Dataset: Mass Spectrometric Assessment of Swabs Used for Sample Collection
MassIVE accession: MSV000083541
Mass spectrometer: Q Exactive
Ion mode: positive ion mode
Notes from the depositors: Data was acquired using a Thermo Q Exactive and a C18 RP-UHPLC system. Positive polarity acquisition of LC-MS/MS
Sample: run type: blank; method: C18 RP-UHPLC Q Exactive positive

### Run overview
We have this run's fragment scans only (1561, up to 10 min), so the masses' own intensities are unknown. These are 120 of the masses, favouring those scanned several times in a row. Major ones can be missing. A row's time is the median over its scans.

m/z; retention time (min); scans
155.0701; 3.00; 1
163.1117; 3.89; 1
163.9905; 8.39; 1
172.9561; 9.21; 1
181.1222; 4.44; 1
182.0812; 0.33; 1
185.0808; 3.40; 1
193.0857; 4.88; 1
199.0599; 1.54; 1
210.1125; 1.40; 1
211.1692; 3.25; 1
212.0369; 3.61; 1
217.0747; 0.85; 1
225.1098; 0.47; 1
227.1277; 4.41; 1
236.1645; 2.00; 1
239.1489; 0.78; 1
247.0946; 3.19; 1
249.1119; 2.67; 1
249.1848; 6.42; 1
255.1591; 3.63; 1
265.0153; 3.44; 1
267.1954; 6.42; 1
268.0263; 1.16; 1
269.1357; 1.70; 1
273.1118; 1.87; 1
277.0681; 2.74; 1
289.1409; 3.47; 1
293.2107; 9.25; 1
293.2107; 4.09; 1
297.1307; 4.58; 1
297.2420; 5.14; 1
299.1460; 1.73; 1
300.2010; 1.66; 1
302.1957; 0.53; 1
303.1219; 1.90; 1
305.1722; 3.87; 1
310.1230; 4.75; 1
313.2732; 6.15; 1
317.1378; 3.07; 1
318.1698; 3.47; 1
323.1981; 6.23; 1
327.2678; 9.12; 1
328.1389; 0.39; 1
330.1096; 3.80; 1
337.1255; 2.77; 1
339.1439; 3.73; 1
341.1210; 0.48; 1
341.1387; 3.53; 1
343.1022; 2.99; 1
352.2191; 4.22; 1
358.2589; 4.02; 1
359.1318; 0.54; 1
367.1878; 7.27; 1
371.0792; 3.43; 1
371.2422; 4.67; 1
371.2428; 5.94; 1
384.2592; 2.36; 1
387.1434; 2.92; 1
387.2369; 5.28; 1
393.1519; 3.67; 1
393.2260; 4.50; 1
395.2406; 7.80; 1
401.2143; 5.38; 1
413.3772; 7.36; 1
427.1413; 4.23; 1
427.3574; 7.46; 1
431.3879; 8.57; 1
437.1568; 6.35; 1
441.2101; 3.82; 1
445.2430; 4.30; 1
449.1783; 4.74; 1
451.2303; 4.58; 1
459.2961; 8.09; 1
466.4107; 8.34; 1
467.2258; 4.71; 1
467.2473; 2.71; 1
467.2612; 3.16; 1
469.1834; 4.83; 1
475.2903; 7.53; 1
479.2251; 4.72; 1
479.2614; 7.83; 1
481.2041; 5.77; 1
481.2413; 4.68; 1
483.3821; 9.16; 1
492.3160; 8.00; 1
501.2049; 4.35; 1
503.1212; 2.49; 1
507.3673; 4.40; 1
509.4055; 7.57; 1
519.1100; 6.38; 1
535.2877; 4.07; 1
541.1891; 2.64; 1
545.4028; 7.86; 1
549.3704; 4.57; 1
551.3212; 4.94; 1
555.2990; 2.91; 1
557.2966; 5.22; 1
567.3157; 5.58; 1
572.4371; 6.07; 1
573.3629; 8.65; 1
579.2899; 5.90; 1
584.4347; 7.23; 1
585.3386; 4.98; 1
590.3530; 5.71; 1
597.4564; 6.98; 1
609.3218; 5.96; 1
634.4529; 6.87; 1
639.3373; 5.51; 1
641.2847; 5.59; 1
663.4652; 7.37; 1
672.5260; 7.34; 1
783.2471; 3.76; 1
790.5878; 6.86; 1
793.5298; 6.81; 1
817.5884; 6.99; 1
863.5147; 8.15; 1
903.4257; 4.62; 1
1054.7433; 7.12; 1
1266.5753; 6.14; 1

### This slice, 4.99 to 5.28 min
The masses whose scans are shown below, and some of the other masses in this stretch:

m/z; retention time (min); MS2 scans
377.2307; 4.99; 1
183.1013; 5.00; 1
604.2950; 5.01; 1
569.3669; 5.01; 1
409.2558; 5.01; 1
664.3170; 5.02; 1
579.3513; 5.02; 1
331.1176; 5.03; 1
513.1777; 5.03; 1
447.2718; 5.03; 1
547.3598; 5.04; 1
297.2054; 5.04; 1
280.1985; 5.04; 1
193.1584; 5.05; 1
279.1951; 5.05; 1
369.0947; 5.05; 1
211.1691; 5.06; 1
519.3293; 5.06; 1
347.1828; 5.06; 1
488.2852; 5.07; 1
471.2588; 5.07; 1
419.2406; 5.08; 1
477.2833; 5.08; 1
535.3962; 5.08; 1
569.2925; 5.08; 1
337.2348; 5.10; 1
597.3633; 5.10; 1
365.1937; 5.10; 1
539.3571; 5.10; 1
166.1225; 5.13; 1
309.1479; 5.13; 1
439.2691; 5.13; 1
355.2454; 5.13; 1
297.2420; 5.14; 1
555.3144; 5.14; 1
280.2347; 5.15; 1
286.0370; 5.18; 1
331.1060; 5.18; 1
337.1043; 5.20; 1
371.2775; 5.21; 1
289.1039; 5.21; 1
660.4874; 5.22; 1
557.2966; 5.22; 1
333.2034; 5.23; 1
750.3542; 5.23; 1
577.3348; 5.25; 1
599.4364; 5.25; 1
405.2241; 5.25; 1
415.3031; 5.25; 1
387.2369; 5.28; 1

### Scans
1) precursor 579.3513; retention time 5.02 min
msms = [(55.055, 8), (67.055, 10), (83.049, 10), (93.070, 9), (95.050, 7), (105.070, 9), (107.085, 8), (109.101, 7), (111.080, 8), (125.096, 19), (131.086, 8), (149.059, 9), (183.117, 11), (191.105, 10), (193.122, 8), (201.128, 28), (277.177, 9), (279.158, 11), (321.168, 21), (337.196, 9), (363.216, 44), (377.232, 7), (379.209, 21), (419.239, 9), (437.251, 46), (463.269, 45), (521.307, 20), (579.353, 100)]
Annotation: Fragments with one fitting formula: 125.096 C8H13O+, 105.070 C8H9+, 93.070 C7H9+, 83.049 C5H7O+, 67.055 C5H7+.

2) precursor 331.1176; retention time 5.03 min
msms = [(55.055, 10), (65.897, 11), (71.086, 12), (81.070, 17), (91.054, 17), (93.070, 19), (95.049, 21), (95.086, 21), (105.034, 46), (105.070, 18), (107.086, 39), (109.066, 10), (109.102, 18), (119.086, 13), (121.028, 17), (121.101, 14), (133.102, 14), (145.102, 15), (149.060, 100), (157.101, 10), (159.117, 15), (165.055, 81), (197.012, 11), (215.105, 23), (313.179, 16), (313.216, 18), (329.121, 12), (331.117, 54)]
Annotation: Assigned product ions: 165.055 C9H9O3+, 149.060 C9H9O2+, 107.086 C8H11+, 105.034 C7H5O+. Tentative composition C18H19O6+.
Chance of each structure for C18H18O6 [M+H]+: (4-methoxycarbonylphenyl)methyl 3,4-dimethoxybenzoate, COC(=O)c1ccc(COC(=O)c2ccc(OC)c(OC)c2)cc1: 14%; something else: 86%

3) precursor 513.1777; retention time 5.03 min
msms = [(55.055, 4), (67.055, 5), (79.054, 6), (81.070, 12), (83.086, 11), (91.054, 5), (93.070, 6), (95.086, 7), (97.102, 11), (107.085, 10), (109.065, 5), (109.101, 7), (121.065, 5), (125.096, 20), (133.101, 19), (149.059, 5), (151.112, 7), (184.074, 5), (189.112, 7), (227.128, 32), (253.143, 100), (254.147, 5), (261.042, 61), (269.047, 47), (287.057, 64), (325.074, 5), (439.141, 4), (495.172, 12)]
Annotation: Fragments with one fitting formula: 133.101 C10H13+, 125.096 C8H13O+, 97.102 C7H13+, 83.086 C6H11+, 81.070 C6H9+.

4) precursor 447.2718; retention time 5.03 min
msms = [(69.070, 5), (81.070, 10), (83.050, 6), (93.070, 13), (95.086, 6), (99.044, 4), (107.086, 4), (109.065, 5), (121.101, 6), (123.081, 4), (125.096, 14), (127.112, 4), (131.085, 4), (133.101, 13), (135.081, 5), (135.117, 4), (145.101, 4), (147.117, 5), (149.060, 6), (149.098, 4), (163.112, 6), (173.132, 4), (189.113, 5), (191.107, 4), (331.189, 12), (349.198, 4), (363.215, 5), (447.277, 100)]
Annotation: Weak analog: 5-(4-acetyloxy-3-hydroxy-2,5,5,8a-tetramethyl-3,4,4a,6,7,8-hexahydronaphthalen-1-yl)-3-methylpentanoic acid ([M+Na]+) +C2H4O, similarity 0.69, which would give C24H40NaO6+. Fragments with one fitting formula: 133.101 C10H13+, 121.101 C9H13+, 93.070 C7H9+, 83.050 C5H7O+, 81.070 C6H9+.

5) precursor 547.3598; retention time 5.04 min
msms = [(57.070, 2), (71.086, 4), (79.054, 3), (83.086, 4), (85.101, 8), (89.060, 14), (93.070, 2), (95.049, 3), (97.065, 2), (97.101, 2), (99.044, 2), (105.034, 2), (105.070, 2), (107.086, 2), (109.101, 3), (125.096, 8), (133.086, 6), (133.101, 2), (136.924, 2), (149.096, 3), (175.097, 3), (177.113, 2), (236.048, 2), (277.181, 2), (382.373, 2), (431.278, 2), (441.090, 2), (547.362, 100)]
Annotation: Tentative composition C30H52NaO7+. The call may need more than this one scan.

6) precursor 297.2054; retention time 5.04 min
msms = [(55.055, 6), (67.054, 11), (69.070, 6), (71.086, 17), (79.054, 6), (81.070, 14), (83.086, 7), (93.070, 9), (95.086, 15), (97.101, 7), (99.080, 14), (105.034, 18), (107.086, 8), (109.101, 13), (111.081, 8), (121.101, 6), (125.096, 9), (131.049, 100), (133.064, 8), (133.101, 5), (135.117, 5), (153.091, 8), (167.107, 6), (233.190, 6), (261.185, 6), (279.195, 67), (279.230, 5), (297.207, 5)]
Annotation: Fragments: 279.195 C17H27O3+, 131.049 C9H7O+. Tentative composition C17H29O4+.

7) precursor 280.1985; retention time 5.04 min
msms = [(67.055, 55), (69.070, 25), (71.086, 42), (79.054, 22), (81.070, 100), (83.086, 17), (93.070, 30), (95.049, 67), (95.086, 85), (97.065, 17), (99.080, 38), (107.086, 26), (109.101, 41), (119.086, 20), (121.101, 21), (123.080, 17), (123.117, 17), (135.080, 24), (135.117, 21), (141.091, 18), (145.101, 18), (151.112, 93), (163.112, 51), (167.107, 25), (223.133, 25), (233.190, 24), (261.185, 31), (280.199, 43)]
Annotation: Tentative composition C17H27O3+. What was isolated is the M+1 isotope of that ion.

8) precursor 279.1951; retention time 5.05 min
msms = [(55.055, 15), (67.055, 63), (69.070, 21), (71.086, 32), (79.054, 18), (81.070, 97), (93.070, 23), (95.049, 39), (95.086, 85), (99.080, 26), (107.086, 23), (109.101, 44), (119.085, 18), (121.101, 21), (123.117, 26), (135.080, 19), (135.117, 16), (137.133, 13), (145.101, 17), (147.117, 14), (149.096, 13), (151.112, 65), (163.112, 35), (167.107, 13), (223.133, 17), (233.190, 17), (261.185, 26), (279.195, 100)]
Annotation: Assigned product ions: 95.086 C7H11+, 81.070 C6H9+. Level 3: related to FA 18:3;O, with -CH4 (-16.0313 Da). Ion C17H27O3+, neutral C17H26O3. The formula is firmer than the structure.

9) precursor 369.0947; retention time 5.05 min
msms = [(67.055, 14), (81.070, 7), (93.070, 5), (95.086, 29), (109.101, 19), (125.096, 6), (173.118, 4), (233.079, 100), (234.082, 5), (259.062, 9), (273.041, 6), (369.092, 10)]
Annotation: Fragment formulas: 233.079 C11H14NaO4+, 109.101 C8H13+, 95.086 C7H11+. Tentative composition C18H18NaO7+.

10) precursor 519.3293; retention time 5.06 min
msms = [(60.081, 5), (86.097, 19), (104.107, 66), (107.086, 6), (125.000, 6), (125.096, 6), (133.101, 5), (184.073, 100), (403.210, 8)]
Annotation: Fragments with one fitting formula: 125.096 C8H13O+, 107.086 C8H11+, 104.107 C5H14NO+, 86.097 C5H12N+, 60.081 C3H10N+.

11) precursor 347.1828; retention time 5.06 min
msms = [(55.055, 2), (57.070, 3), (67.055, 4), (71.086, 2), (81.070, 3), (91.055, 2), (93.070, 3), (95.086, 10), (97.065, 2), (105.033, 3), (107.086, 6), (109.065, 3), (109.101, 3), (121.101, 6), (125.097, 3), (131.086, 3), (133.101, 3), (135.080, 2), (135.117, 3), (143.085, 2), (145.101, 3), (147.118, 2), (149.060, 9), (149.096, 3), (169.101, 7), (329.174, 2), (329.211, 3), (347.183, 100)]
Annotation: Tentatively the lipid FA 18:4;O3 (C18H28O5, [M+Na]+). Another ion of the same compound would help confirm this.

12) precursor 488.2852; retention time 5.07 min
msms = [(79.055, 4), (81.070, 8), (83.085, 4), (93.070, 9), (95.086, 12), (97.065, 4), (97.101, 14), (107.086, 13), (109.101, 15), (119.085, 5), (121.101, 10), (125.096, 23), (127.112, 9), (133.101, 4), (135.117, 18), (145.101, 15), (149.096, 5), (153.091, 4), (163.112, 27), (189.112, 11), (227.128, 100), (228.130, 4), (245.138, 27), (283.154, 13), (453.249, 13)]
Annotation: Tentative composition C24H42NO9+. Another ion of the same compound would help confirm this.

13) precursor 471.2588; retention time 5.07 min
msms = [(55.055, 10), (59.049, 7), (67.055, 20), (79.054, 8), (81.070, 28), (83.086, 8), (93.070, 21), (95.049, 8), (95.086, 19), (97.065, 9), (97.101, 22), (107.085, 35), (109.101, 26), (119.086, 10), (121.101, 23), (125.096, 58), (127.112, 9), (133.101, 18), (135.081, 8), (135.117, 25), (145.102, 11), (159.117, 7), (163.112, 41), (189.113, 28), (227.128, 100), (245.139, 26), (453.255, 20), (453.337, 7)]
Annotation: Fragments: 227.128 C12H19O4+, 163.112 C11H15O+, 125.096 C8H13O+, 107.085 C8H11+. Likely formula C24H38O9 ([M+H]+, ion C24H39O9+).

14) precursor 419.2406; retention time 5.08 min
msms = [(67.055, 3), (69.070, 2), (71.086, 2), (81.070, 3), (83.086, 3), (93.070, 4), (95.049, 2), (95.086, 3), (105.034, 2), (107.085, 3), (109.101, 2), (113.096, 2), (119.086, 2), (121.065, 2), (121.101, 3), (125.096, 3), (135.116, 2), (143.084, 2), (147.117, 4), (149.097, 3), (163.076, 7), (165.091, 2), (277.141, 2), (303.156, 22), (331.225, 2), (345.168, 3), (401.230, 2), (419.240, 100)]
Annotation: Assigned product ions: 303.156 C16H24NaO4+, 163.076 C10H11O2+, 147.117 C11H15+. Tentative composition C22H36NaO6+.

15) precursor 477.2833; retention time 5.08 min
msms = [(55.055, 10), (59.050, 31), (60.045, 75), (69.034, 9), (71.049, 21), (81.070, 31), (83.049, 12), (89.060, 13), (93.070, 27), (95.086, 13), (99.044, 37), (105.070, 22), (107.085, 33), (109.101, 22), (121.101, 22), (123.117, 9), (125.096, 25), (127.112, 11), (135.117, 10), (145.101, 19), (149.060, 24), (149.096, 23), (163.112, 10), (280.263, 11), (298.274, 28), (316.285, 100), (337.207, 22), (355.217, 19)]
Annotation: Fragments with one fitting formula: 107.085 C8H11+, 99.044 C5H7O2+, 81.070 C6H9+, 60.045 C2H6NO+, 59.050 C3H7O+.

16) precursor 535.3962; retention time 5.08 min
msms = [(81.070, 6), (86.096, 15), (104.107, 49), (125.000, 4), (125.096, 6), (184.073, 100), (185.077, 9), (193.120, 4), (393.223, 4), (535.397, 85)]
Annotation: Fragments with one fitting formula: 125.096 C8H13O+, 104.107 C5H14NO+, 86.096 C5H12N+, 81.070 C6H9+.

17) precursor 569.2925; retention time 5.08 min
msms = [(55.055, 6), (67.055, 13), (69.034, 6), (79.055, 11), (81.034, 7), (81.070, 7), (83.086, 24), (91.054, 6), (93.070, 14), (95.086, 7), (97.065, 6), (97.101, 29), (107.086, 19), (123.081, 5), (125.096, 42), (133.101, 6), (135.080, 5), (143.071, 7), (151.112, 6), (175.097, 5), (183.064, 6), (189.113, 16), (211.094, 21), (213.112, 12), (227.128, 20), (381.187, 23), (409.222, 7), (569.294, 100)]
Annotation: Fragments: 381.187 C18H30NaO7+, 227.128 C12H19O4+, 211.094 C9H16NaO4+, 125.096 C8H13O+, 97.101 C7H13+, 83.086 C6H11+. Tentative composition C27H46NaO11+.

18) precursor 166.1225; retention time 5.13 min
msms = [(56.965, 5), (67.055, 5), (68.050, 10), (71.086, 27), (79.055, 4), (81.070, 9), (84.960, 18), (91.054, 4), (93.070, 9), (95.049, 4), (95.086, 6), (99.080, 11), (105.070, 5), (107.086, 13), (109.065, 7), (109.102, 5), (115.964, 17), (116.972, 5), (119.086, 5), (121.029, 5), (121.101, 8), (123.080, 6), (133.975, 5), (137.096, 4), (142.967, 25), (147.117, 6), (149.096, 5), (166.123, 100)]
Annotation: Peaks explained: 107.086 C8H11+, 99.080 C6H11O+, 71.086 C5H11+, 68.050 C4H6N+. Tentative composition C10H16NO+.

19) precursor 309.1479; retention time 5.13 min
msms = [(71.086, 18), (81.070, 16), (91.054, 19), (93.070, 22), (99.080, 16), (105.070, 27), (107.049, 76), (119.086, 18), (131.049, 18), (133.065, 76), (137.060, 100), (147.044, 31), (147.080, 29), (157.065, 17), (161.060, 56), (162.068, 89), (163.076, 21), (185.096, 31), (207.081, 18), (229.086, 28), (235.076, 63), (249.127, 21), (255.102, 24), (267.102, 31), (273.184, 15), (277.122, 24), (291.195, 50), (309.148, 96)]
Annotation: Assigned product ions: 235.076 C16H11O2+, 137.060 C8H9O2+, 133.065 C9H9O+, 107.049 C7H7O+. The ion is C20H21O3+.

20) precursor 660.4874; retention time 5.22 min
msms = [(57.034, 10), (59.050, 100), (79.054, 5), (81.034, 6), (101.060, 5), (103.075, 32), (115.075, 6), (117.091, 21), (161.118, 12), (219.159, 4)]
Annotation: Peaks explained: 161.118 C8H17O3+, 117.091 C6H13O2+, 115.075 C6H11O2+, 103.075 C5H11O2+, 59.050 C3H7O+, 57.034 C3H5O+. Likely formula C32H66O12 ([M+NH4]+, ion C32H70NO12+). Class: Organooxygen compounds.

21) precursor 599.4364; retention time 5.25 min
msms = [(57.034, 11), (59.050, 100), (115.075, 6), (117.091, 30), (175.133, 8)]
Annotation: Fragments: 175.133 C9H19O3+, 117.091 C6H13O2+, 115.075 C6H11O2+, 59.050 C3H7O+, 57.034 C3H5O+. Putatively PPG (10) (C30H62O11, [M+H]+): CC(O)COC(C)COC(C)COC(C)COC(C)COC(C)COC(C)COC(C)COC(C)COC(C)CO Stereochemistry is not determined.

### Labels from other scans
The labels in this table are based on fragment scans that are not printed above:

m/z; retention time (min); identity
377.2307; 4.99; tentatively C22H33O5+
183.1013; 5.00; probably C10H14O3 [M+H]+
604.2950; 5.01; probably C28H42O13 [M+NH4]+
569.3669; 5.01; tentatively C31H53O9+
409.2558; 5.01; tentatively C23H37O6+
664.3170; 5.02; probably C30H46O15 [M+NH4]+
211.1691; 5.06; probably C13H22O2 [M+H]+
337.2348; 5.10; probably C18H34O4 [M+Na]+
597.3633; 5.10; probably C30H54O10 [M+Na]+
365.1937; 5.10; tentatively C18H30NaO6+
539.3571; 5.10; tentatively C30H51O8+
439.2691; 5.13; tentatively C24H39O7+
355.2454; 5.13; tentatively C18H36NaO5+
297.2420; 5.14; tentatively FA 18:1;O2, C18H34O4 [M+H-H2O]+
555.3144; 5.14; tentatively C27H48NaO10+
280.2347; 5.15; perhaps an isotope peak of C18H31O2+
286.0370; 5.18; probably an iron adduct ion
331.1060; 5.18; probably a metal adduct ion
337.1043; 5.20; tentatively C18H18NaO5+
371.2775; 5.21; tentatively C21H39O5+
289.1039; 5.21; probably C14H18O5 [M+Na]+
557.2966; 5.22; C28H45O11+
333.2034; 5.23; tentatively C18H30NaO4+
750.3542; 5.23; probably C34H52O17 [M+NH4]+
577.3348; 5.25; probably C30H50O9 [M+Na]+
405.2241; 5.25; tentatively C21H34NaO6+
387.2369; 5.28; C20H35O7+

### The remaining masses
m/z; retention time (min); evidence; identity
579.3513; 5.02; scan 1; unknown
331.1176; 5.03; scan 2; tentatively C18H19O6+
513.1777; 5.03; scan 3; unknown
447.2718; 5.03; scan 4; unknown
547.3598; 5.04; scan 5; tentatively C30H52NaO7+
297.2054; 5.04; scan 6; tentatively C17H29O4+
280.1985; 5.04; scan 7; perhaps an isotope peak of C17H27O3+
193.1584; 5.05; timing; probably [M+H-H2O]+ of the molecule that gives 211.1691 (C13H22O2)
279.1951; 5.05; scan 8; C17H27O3+
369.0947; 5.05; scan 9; tentatively C18H18NaO7+
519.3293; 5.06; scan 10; unknown
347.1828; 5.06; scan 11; tentatively FA 18:4;O3, C18H28O5 [M+Na]+
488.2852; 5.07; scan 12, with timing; probably [M+NH4]+ of the molecule that gives 471.2588 (C24H38O9)
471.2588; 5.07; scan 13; probably C24H38O9 [M+H]+
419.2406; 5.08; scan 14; tentatively C22H36NaO6+
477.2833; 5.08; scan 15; unknown
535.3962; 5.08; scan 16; unknown
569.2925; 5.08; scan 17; tentatively C27H46NaO11+
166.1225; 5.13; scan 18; tentatively C10H16NO+
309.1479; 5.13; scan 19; C20H21O3+
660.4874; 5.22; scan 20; probably C32H66O12 [M+NH4]+
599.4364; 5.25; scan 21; putatively PPG (10), C30H62O11 [M+H]+, usually a lab contaminant
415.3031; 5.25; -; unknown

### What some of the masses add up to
- At 5.06 min, 2 masses probably come from one molecule, C13H22O2: 211.1691 [M+H]+ and 193.1584 [M+H-H2O]+.
- At 5.07 min, 2 masses probably come from one molecule, C24H38O9: 471.2588 [M+H]+ and 488.2852 [M+NH4]+.